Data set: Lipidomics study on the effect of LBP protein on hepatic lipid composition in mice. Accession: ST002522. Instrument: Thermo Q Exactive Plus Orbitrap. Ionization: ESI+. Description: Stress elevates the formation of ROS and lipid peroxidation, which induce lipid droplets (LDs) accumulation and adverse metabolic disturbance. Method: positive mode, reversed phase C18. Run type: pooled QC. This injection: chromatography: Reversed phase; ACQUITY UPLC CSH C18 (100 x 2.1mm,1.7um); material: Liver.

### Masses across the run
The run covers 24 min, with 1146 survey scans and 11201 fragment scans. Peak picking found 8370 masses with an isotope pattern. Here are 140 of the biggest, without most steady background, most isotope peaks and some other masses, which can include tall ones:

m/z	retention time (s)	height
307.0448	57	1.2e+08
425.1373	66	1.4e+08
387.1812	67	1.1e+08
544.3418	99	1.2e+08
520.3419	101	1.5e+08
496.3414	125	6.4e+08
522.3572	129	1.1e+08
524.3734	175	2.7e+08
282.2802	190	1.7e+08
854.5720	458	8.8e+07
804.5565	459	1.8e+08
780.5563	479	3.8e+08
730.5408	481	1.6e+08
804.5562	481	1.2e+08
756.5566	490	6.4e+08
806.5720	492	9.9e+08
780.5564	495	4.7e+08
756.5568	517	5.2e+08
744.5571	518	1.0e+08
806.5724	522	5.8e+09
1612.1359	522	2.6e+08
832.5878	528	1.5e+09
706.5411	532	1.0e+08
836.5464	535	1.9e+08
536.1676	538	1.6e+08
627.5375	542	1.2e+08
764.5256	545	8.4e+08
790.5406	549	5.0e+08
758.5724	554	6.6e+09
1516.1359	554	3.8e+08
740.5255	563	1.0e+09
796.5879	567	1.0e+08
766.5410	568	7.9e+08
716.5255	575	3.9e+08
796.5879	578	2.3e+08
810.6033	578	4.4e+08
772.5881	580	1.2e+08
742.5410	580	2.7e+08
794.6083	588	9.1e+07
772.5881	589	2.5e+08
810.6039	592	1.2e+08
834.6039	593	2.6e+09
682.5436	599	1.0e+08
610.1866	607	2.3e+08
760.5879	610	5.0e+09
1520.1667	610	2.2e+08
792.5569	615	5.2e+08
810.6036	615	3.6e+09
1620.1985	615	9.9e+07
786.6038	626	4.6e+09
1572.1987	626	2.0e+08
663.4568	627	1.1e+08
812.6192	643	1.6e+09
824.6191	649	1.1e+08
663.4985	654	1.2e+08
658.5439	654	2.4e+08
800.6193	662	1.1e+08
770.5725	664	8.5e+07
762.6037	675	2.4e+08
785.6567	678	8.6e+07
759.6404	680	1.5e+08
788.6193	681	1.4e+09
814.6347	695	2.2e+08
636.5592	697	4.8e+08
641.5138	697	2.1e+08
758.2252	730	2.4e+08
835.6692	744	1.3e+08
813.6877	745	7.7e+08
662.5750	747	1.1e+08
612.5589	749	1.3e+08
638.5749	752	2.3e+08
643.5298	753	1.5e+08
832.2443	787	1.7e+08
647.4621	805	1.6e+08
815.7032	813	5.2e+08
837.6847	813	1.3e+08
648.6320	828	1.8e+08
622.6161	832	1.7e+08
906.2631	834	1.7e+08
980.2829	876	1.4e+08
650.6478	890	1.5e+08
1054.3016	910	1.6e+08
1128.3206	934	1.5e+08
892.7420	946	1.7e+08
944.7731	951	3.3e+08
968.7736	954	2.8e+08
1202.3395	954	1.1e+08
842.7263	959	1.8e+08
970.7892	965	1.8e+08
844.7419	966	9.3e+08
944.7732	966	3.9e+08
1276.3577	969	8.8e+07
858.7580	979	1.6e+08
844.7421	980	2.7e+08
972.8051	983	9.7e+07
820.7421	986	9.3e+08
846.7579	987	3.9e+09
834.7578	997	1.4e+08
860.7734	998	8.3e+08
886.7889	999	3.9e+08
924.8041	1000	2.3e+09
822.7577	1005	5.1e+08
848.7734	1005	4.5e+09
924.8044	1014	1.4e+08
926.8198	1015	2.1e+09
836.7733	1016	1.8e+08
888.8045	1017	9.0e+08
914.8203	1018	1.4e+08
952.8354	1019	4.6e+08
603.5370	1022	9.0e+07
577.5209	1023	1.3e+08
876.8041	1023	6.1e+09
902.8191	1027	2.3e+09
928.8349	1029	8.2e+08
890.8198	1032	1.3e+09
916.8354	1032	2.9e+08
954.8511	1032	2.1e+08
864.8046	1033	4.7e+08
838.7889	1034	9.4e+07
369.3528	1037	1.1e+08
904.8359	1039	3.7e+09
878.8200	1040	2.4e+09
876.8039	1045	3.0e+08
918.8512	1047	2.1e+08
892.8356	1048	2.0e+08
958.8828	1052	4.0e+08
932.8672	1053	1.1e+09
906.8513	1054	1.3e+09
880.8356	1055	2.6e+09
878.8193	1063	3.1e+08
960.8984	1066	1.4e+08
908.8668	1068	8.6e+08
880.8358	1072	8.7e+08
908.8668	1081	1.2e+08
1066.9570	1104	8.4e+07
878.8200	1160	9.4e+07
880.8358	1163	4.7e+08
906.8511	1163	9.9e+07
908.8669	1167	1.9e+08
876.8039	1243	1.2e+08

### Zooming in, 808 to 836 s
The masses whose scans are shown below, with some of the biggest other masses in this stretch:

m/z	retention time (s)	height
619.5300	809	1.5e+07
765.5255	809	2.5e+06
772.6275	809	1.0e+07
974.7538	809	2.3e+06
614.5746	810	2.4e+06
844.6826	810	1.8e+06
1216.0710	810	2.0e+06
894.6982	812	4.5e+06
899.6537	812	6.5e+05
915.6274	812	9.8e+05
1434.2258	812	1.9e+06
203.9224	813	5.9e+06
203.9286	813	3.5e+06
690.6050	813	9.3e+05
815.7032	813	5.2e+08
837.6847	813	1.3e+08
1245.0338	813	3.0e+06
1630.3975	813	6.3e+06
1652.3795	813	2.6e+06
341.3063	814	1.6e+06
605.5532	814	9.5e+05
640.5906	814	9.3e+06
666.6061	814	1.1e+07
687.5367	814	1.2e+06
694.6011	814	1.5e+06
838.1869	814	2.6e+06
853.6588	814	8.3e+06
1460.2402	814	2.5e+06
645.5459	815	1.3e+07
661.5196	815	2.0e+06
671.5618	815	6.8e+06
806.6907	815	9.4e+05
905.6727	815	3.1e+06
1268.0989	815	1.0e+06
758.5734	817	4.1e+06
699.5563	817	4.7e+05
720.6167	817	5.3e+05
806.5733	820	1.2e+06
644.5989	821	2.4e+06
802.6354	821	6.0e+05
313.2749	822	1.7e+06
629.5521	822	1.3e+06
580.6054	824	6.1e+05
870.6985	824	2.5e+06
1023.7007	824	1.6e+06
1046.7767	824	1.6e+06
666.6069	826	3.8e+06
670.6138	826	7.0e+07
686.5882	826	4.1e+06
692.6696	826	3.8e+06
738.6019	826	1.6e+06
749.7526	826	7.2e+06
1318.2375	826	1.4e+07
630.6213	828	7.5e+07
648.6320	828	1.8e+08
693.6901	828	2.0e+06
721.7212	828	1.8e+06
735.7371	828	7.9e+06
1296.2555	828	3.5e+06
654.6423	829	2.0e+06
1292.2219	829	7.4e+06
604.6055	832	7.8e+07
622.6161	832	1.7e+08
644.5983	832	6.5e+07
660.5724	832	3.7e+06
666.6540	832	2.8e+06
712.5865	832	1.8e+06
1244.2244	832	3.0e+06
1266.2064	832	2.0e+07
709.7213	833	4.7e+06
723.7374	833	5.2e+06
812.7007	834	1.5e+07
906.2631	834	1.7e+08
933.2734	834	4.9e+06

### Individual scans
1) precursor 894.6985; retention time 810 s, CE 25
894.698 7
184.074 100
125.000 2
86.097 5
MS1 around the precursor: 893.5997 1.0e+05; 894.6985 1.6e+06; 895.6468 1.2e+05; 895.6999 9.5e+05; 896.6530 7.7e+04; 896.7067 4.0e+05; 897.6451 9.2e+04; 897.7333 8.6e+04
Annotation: Ion C52H97NO8P+, likely [M+H]+ of C52H96NO8P; structure open. (p = 0.99).
Peaks:
  m/z 86.097 C5H12N+
  m/z 184.074 C5H15NO4P+
  m/z 894.698 C52H97NO8P+ precursor

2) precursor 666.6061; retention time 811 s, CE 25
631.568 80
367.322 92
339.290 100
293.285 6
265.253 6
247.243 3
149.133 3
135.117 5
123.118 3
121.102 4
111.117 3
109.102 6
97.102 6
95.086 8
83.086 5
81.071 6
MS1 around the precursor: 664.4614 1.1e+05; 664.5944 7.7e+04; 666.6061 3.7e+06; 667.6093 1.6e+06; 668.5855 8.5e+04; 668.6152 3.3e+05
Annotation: The fragments point to diacylglycerol: DG 18:1_20:1, C41H76O5, [M+NH4]+.
Peaks:
  m/z 81.071 C6H9+
  m/z 83.086 C6H11+
  m/z 95.086 C7H11+
  m/z 97.102 C7H13+
  m/z 109.102 C8H13+
  m/z 135.117 C10H15+
  m/z 631.568 C41H75O4+ (loss of H2O + NH3)

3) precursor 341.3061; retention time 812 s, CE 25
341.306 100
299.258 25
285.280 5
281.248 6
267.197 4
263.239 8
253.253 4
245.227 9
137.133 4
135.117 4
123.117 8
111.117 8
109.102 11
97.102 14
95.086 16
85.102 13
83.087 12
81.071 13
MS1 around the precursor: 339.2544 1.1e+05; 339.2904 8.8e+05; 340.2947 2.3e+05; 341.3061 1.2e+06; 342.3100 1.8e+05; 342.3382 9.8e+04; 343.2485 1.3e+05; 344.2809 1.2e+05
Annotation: The ion is C21H41O3+. Possibly formed in the source. (p = 0.99).
Peaks:
  m/z 81.071 C6H9+
  m/z 83.087 C6H11+
  m/z 85.102 C6H13+
  m/z 95.086 C7H11+
  m/z 97.102 C7H13+
  m/z 109.102 C8H13+
  m/z 111.117 C8H15+
  m/z 123.117 C9H15+
  m/z 135.117 C10H15+
  m/z 137.133 C10H17+
  m/z 263.239 C18H31O+
  m/z 341.306 C21H41O3+ precursor

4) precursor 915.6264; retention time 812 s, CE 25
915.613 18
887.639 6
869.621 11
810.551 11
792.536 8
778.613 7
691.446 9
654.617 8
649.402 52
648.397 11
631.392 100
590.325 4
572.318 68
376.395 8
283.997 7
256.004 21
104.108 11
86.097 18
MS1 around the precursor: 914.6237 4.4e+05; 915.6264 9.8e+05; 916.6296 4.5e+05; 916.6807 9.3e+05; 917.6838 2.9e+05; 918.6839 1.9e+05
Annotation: Precursor loses CH2O2 to 869.621. Fragments with one fitting formula: 104.108 C5H14NO+, 86.097 C5H12N+. No confident formula. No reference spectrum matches.

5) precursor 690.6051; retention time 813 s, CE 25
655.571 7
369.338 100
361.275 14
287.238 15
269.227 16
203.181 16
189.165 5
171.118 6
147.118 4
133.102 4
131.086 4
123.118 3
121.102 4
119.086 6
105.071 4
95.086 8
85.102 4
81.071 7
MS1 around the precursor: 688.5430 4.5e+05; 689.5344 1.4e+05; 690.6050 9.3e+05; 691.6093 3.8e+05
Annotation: Level 3: DG 20:0_20:4 | C43H76O5 | [M+NH4]+.
Peaks:
  m/z 81.071 C6H9+
  m/z 95.086 C7H11+
  m/z 119.086 C9H11+
  m/z 171.118 C13H15+
  m/z 189.165 C14H21+
  m/z 203.181 C15H23+
  m/z 655.571 C43H75O4+ (loss of H2O + NH3)

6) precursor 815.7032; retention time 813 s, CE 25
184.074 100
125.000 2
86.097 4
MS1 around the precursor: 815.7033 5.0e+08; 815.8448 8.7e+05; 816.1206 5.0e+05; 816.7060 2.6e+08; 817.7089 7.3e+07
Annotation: [M+H]+ of SM 42:1;O2, C47H95N2O6P. (p = 0.92).
Peaks:
  m/z 86.097 C5H12N+
  m/z 184.074 C5H15NO4P+

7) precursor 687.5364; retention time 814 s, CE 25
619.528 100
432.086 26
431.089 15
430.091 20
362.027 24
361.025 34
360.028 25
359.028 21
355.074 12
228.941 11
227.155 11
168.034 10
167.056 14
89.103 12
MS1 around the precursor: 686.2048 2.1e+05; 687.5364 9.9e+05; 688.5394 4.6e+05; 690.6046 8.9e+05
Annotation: Comes out with scan 2, and together they fit one molecule, C41H76O5, as [M+NH4]+ there and [M+K]+ here. That would make the ion C41H76KO5+.

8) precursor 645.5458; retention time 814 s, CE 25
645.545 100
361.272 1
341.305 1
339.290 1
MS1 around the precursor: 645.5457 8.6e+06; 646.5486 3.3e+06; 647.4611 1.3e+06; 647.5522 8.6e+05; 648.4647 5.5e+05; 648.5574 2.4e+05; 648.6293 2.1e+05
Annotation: The ion is C39H74NaO5+. A better scan would help confirm this.

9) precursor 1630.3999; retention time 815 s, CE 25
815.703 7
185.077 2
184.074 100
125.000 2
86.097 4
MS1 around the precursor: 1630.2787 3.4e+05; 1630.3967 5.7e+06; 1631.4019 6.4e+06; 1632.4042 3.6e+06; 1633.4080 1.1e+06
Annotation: Elutes with scan 6, and the two masses fit one molecule, C47H95N2O6P, as [M+H]+ there and [2M+H]+ here. Likely the lipid SM 42:1;O2 (C47H95N2O6P, [2M+H]+). Another ion of the same compound would help confirm this. (p = 0.79)

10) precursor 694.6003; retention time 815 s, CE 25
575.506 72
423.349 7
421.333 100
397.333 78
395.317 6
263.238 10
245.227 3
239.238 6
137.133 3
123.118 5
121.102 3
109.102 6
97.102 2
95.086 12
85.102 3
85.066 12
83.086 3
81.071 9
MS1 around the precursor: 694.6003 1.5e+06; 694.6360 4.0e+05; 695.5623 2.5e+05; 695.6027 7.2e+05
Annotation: The ion is C42H80NO6+. (p = 0.98). Class: Glycerolipids.
Peaks:
  m/z 81.071 C6H9+
  m/z 85.066 C5H9O+
  m/z 95.086 C7H11+
  m/z 109.102 C8H13+
  m/z 123.118 C9H15+
  m/z 263.238 C18H31O+
  m/z 397.333 C24H45O4+
  m/z 423.349 C26H47O4+
  m/z 575.506 C37H67O4+

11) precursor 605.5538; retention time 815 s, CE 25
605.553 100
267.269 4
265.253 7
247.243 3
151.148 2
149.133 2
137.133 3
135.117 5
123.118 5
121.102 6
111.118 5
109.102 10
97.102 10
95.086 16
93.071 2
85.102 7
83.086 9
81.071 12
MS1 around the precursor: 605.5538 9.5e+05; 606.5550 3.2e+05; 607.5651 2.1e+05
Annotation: The ion is C39H73O4+. (p = 1.00).
Peaks:
  m/z 81.071 C6H9+
  m/z 83.086 C6H11+
  m/z 85.102 C6H13+
  m/z 93.071 C7H9+
  m/z 95.086 C7H11+
  m/z 97.102 C7H13+
  m/z 109.102 C8H13+
  m/z 111.118 C8H15+
  m/z 121.102 C9H13+
  m/z 123.118 C9H15+
  m/z 135.117 C10H15+
  m/z 137.133 C10H17+
  m/z 149.133 C11H17+
  m/z 247.243 C18H31+
  m/z 605.553 C39H73O4+ precursor

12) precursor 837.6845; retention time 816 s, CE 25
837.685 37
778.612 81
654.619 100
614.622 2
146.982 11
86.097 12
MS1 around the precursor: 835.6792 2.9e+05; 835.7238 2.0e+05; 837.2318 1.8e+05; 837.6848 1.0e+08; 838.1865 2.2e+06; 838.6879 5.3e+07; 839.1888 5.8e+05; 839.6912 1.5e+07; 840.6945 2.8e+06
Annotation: Elutes with scan 6, and the two masses fit one molecule, C47H95N2O6P, as [M+H]+ there and [M+Na]+ here. Likely the lipid SM 42:1;O2 (C47H95N2O6P, [M+Na]+). (p = 0.84).
Peaks:
  m/z 86.097 C5H12N+
  m/z 146.982 C2H5NaO4P+
  m/z 654.619 C42H81NNaO2+
  m/z 778.612 C44H86NNaO6P+ (loss of C3H9N)
  m/z 837.685 C47H95N2NaO6P+ precursor

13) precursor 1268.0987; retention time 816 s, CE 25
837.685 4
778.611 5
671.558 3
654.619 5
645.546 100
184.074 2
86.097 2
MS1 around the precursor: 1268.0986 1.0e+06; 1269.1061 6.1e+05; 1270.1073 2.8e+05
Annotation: Elutes with scan 8, and together they fit one molecule, C39H74O5, as [M+Na]+ there and [2M+Na]+ here. The ion is then C78H148NaO10+.

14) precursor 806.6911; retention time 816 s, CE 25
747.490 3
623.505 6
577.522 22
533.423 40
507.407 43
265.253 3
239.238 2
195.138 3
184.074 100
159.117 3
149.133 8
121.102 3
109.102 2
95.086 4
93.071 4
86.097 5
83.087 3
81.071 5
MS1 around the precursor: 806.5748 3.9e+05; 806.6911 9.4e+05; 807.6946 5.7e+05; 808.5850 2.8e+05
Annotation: A weak lead: PC O-38:0, C46H94NO7P, [M+H]+. What was isolated is the M+2 isotope of that ion. (p = 0.50)

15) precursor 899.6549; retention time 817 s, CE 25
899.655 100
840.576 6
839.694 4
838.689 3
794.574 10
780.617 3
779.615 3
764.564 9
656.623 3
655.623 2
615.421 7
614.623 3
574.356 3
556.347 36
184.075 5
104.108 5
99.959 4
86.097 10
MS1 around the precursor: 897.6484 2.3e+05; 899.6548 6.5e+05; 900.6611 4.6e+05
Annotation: Fragments with one fitting formula: 104.108 C5H14NO+, 86.097 C5H12N+. No confident formula. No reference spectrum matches.

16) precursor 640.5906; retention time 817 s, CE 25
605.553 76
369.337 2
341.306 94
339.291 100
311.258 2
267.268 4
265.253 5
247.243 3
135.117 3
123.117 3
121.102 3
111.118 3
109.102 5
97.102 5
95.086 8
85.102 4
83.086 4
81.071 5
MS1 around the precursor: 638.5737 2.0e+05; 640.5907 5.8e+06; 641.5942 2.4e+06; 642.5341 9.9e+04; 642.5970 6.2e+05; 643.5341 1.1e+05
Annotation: Appears at about the same time as scan 8, and together they fit one molecule, C39H74O5, as [M+Na]+ there and [M+NH4]+ here. diacylglycerol; DG 18:0_18:1; C39H74O5; [M+NH4]+. Double-bond positions are not determined.
Peaks:
  m/z 81.071 C6H9+
  m/z 83.086 C6H11+
  m/z 95.086 C7H11+
  m/z 97.102 C7H13+
  m/z 109.102 C8H13+
  m/z 605.553 C39H73O4+ (loss of H2O + NH3)

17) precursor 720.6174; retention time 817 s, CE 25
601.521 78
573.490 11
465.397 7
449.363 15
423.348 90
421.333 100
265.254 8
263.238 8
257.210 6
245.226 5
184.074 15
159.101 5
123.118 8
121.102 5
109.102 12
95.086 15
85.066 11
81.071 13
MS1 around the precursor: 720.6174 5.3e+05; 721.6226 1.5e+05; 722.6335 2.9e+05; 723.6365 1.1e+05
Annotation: The ion is C44H82NO6+.

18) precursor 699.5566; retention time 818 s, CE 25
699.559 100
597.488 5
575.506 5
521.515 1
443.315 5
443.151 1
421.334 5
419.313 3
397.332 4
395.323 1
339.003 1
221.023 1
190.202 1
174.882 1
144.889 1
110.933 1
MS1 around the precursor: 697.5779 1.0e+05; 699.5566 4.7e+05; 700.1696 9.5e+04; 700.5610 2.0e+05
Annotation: Ion formula probably C42H76NaO6+.
Peaks:
  m/z 397.332 C22H46NaO4+
  m/z 443.315 C26H44NaO4+
  m/z 597.488 C37H66NaO4+
  m/z 699.559 C42H76NaO6+ precursor

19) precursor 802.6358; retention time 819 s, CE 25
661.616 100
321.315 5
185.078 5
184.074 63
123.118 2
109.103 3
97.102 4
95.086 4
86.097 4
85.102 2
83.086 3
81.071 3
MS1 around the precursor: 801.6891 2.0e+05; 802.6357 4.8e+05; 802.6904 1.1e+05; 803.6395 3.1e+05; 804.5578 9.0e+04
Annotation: The ion is C45H89NO8P+. (p = 1.00).
Peaks:
  m/z 95.086 C7H11+
  m/z 184.074 C5H15NO4P+
  m/z 661.616 C43H81O4+

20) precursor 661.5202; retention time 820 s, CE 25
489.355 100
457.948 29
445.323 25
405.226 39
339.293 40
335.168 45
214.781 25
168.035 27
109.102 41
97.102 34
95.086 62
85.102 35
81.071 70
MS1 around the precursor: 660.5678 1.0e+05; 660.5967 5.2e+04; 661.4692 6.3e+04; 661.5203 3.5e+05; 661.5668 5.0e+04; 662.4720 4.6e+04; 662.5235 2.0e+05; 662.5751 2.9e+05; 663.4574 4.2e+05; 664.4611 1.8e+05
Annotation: Elutes with scan 16, and together they fit one molecule, C39H74O5, as [M+NH4]+ there and [M+K]+ here. That would make the ion C39H74KO5+.
Peaks:
  m/z 81.071 C6H9+
  m/z 85.102 C6H13+
  m/z 95.086 C7H11+
  m/z 97.102 C7H13+
  m/z 109.102 C8H13+
  m/z 168.035 C10H9K+•
  m/z 339.293 C21H39O3+

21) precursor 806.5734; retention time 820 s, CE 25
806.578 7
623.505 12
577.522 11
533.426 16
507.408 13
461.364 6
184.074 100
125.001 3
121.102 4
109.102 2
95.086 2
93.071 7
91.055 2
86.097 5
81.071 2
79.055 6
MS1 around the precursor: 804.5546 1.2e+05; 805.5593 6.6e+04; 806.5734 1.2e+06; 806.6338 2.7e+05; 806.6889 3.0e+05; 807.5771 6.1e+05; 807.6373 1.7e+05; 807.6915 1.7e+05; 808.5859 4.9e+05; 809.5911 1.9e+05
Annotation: PC 38:6, C46H80NO8P, [M+H]+; phosphatidylcholine by its class-specific fragments.
Peaks:
  m/z 79.055 C6H7+
  m/z 86.097 C5H12N+
  m/z 93.071 C7H9+
  m/z 121.102 C9H13+
  m/z 184.074 C5H15NO4P+
  m/z 507.408 C31H55O5+
  m/z 577.522 C37H69O4+
  m/z 623.505 C34H72O7P+
  m/z 806.578 C46H81NO8P+ precursor

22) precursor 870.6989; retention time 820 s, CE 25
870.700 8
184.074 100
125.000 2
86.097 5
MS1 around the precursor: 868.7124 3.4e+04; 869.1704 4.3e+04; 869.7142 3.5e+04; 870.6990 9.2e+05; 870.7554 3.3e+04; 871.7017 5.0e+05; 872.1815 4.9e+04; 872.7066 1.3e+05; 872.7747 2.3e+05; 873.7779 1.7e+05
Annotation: Ion C50H97NO8P+, likely [M+H]+ of C50H96NO8P; structure open. (p = 0.98).
Peaks:
  m/z 86.097 C5H12N+
  m/z 184.074 C5H15NO4P+
  m/z 870.700 C50H97NO8P+ precursor

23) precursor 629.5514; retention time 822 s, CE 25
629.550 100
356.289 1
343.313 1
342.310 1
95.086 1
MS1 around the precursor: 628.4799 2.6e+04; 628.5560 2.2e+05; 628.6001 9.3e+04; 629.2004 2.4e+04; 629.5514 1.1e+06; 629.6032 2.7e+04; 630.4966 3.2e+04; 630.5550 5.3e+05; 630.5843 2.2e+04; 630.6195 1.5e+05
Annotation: The ion is C39H74NaO4+. Another ion of the same compound would help confirm this.

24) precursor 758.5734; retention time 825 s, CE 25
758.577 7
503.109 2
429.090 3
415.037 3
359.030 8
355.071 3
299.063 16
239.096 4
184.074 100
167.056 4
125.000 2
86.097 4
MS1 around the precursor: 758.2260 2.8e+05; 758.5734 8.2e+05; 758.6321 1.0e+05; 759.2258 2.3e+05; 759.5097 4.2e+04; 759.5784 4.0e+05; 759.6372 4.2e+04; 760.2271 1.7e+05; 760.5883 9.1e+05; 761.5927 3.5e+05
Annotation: phosphatidylcholine; PC 34:2; C42H80NO8P; [M+H]+.
Peaks:
  m/z 184.074 C5H15NO4P+
  m/z 758.577 C42H81NO8P+ precursor

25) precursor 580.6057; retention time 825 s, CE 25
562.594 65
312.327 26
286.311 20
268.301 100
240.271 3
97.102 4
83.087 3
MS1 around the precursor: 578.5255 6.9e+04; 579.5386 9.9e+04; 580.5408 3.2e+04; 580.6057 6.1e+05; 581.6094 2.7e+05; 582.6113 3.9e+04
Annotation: Ion C38H78NO2+, likely [M+H]+ of C38H77NO2; structure open.

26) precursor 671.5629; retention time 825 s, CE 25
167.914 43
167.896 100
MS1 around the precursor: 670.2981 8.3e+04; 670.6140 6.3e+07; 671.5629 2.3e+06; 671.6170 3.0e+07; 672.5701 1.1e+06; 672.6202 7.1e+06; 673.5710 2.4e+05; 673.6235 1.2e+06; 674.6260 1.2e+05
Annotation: This mass peaks at the same time as that of scan 2, and the two masses fit one molecule, C41H76O5, as [M+NH4]+ there and [M+Na]+ here. So this ion is probably C41H76NaO5+.

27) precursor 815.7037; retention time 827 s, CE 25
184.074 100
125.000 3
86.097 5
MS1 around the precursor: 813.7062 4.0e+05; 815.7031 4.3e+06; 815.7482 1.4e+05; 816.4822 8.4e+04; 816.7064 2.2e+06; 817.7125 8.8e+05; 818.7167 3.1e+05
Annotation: [M+H]+ of SM 42:1;O2, C47H95N2O6P. (p = 0.92).
Peaks:
  m/z 86.097 C5H12N+
  m/z 184.074 C5H15NO4P+

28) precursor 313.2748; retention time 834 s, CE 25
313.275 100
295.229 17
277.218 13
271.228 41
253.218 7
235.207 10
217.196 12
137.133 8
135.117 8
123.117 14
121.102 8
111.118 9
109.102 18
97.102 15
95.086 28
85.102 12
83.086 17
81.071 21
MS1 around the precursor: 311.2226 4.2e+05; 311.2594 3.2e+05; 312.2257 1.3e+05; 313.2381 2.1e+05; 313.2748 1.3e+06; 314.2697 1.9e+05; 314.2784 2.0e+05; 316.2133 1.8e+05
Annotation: The ion is C19H37O3+. Possibly formed in the source. (p = 0.99).
Peaks:
  m/z 81.071 C6H9+
  m/z 83.086 C6H11+
  m/z 85.102 C6H13+
  m/z 95.086 C7H11+
  m/z 97.102 C7H13+
  m/z 109.102 C8H13+
  m/z 111.118 C8H15+
  m/z 121.102 C9H13+
  m/z 123.117 C9H15+
  m/z 135.117 C10H15+
  m/z 137.133 C10H17+
  m/z 235.207 C16H27O+
  m/z 253.218 C16H29O2+ (loss of C3H8O)
  m/z 271.228 C16H31O3+ (loss of C3H6)
  m/z 313.275 C19H37O3+ precursor

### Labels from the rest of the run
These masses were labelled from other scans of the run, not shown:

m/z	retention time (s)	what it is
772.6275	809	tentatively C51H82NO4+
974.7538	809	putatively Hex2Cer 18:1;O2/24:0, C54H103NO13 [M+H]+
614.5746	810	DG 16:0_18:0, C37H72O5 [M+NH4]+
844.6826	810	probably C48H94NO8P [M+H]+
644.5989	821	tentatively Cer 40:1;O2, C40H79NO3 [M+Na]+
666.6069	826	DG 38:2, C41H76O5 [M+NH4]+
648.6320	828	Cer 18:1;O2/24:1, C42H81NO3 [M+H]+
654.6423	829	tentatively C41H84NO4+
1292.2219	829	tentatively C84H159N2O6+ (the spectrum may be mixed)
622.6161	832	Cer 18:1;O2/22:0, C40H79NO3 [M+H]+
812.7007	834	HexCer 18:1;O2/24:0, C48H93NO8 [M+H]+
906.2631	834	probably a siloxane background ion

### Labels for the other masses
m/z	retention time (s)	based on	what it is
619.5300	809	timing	probably [M+Na]+ of the molecule that gives 614.5746 (DG 16:0_18:0)
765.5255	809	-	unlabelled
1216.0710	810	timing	probably [2M+Na]+ of the molecule that gives 614.5746 (DG 16:0_18:0)
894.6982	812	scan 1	probably C52H96NO8P [M+H]+
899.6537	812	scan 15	unlabelled
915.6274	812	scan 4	unlabelled
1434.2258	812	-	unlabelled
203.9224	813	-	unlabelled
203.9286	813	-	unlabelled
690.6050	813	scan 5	DG 20:0_20:4, C43H76O5 [M+NH4]+
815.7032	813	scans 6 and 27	SM 42:1;O2, C47H95N2O6P [M+H]+
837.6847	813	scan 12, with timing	probably [M+Na]+ of the molecule that gives 815.7032 (SM 42:1;O2)
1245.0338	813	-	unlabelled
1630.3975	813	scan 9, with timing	probably [2M+H]+ of the molecule that gives 815.7032 (SM 42:1;O2)
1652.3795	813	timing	probably [2M+Na]+ of the molecule that gives 815.7032 (SM 42:1;O2)
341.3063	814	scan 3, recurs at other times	C21H41O3+ (perhaps background, or a peak's tail)
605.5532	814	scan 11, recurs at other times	C39H73O4+ (perhaps background, or a peak's tail)
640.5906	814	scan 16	DG 18:0_18:1, C39H74O5 [M+NH4]+
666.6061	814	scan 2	DG 18:1_20:1, C41H76O5 [M+NH4]+
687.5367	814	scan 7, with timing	probably [M+K]+ of the molecule that gives 666.6061 (DG 18:1_20:1)
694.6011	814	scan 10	C42H80NO6+
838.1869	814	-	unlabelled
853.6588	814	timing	probably [M+K]+ of the molecule that gives 815.7032 (SM 42:1;O2)
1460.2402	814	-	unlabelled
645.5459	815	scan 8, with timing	probably [M+Na]+ of the molecule that gives 640.5906 (DG 18:0_18:1)
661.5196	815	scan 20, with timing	probably [M+K]+ of the molecule that gives 640.5906 (DG 18:0_18:1)
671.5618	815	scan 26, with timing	probably [M+Na]+ of the molecule that gives 666.6061 (DG 18:1_20:1)
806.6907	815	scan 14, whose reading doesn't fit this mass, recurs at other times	unlabelled (perhaps background, or a peak's tail)
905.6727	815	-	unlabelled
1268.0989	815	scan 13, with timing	probably [2M+Na]+ of the molecule that gives 640.5906 (DG 18:0_18:1)
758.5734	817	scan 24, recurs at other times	PC 34:2, C42H80NO8P [M+H]+ (perhaps background, or a peak's tail)
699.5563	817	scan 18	tentatively C42H76NaO6+
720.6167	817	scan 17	probably C44H82NO6+
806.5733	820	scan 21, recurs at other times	PC 38:6, C46H80NO8P [M+H]+ (perhaps background, or a peak's tail)
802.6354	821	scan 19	C45H89NO8P+
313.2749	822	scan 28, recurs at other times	C19H37O3+ (perhaps background, or a peak's tail)
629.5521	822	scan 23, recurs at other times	probably C39H74NaO4+ (perhaps background, or a peak's tail)
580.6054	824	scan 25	probably C38H77NO2 [M+H]+
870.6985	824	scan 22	probably C50H96NO8P [M+H]+
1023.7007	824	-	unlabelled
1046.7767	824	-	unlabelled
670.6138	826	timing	probably [M+Na]+ of the molecule that gives 648.6320 (Cer 18:1;O2/24:1)
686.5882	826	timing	probably [M+K]+ of the molecule that gives 648.6320 (Cer 18:1;O2/24:1)
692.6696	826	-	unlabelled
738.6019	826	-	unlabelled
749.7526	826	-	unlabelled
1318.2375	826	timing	probably [2M+Na]+ of the molecule that gives 648.6320 (Cer 18:1;O2/24:1)
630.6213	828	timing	probably [M+H-H2O]+ of the molecule that gives 648.6320 (Cer 18:1;O2/24:1)
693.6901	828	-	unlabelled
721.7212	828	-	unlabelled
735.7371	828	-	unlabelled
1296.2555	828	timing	probably [2M+H]+ of the molecule that gives 648.6320 (Cer 18:1;O2/24:1)
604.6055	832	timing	probably [M+H-H2O]+ of the molecule that gives 622.6161 (Cer 18:1;O2/22:0)
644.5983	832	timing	probably [M+Na]+ of the molecule that gives 622.6161 (Cer 18:1;O2/22:0)
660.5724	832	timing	probably [M+K]+ of the molecule that gives 622.6161 (Cer 18:1;O2/22:0)
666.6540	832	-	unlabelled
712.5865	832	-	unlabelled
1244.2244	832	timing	probably [2M+H]+ of the molecule that gives 622.6161 (Cer 18:1;O2/22:0)
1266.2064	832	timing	probably [2M+Na]+ of the molecule that gives 622.6161 (Cer 18:1;O2/22:0)
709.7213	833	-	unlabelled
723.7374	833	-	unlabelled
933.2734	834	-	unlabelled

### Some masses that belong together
- At 810 s, 3 masses probably come from one molecule, DG 16:0_18:0 (C37H72O5): 614.5746 [M+NH4]+, 619.5300 [M+Na]+ and 1216.0710 [2M+Na]+.
- At 813 s, 5 masses probably come from one molecule, SM 42:1;O2 (C47H95N2O6P): 815.7032 [M+H]+, 837.6847 [M+Na]+, 853.6588 [M+K]+, 1630.3975 [2M+H]+ and 1652.3795 [2M+Na]+.
- At 814 s, 3 masses probably come from one molecule, DG 18:1_20:1 (C41H76O5): 666.6061 [M+NH4]+, 671.5618 [M+Na]+ and 687.5367 [M+K]+.
- At 814 s, 4 masses probably come from one molecule, DG 18:0_18:1 (C39H74O5): 640.5906 [M+NH4]+, 645.5459 [M+Na]+, 661.5196 [M+K]+ and 1268.0989 [2M+Na]+.
- At 828 s, 6 masses probably come from one molecule, Cer 18:1;O2/24:1 (C42H81NO3): 648.6320 [M+H]+, 670.6138 [M+Na]+, 686.5882 [M+K]+, 630.6213 [M+H-H2O]+, 1296.2555 [2M+H]+ and 1318.2375 [2M+Na]+.
- At 832 s, 6 masses probably come from one molecule, Cer 18:1;O2/22:0 (C40H79NO3): 622.6161 [M+H]+, 644.5983 [M+Na]+, 660.5724 [M+K]+, 604.6055 [M+H-H2O]+, 1244.2244 [2M+H]+ and 1266.2064 [2M+Na]+.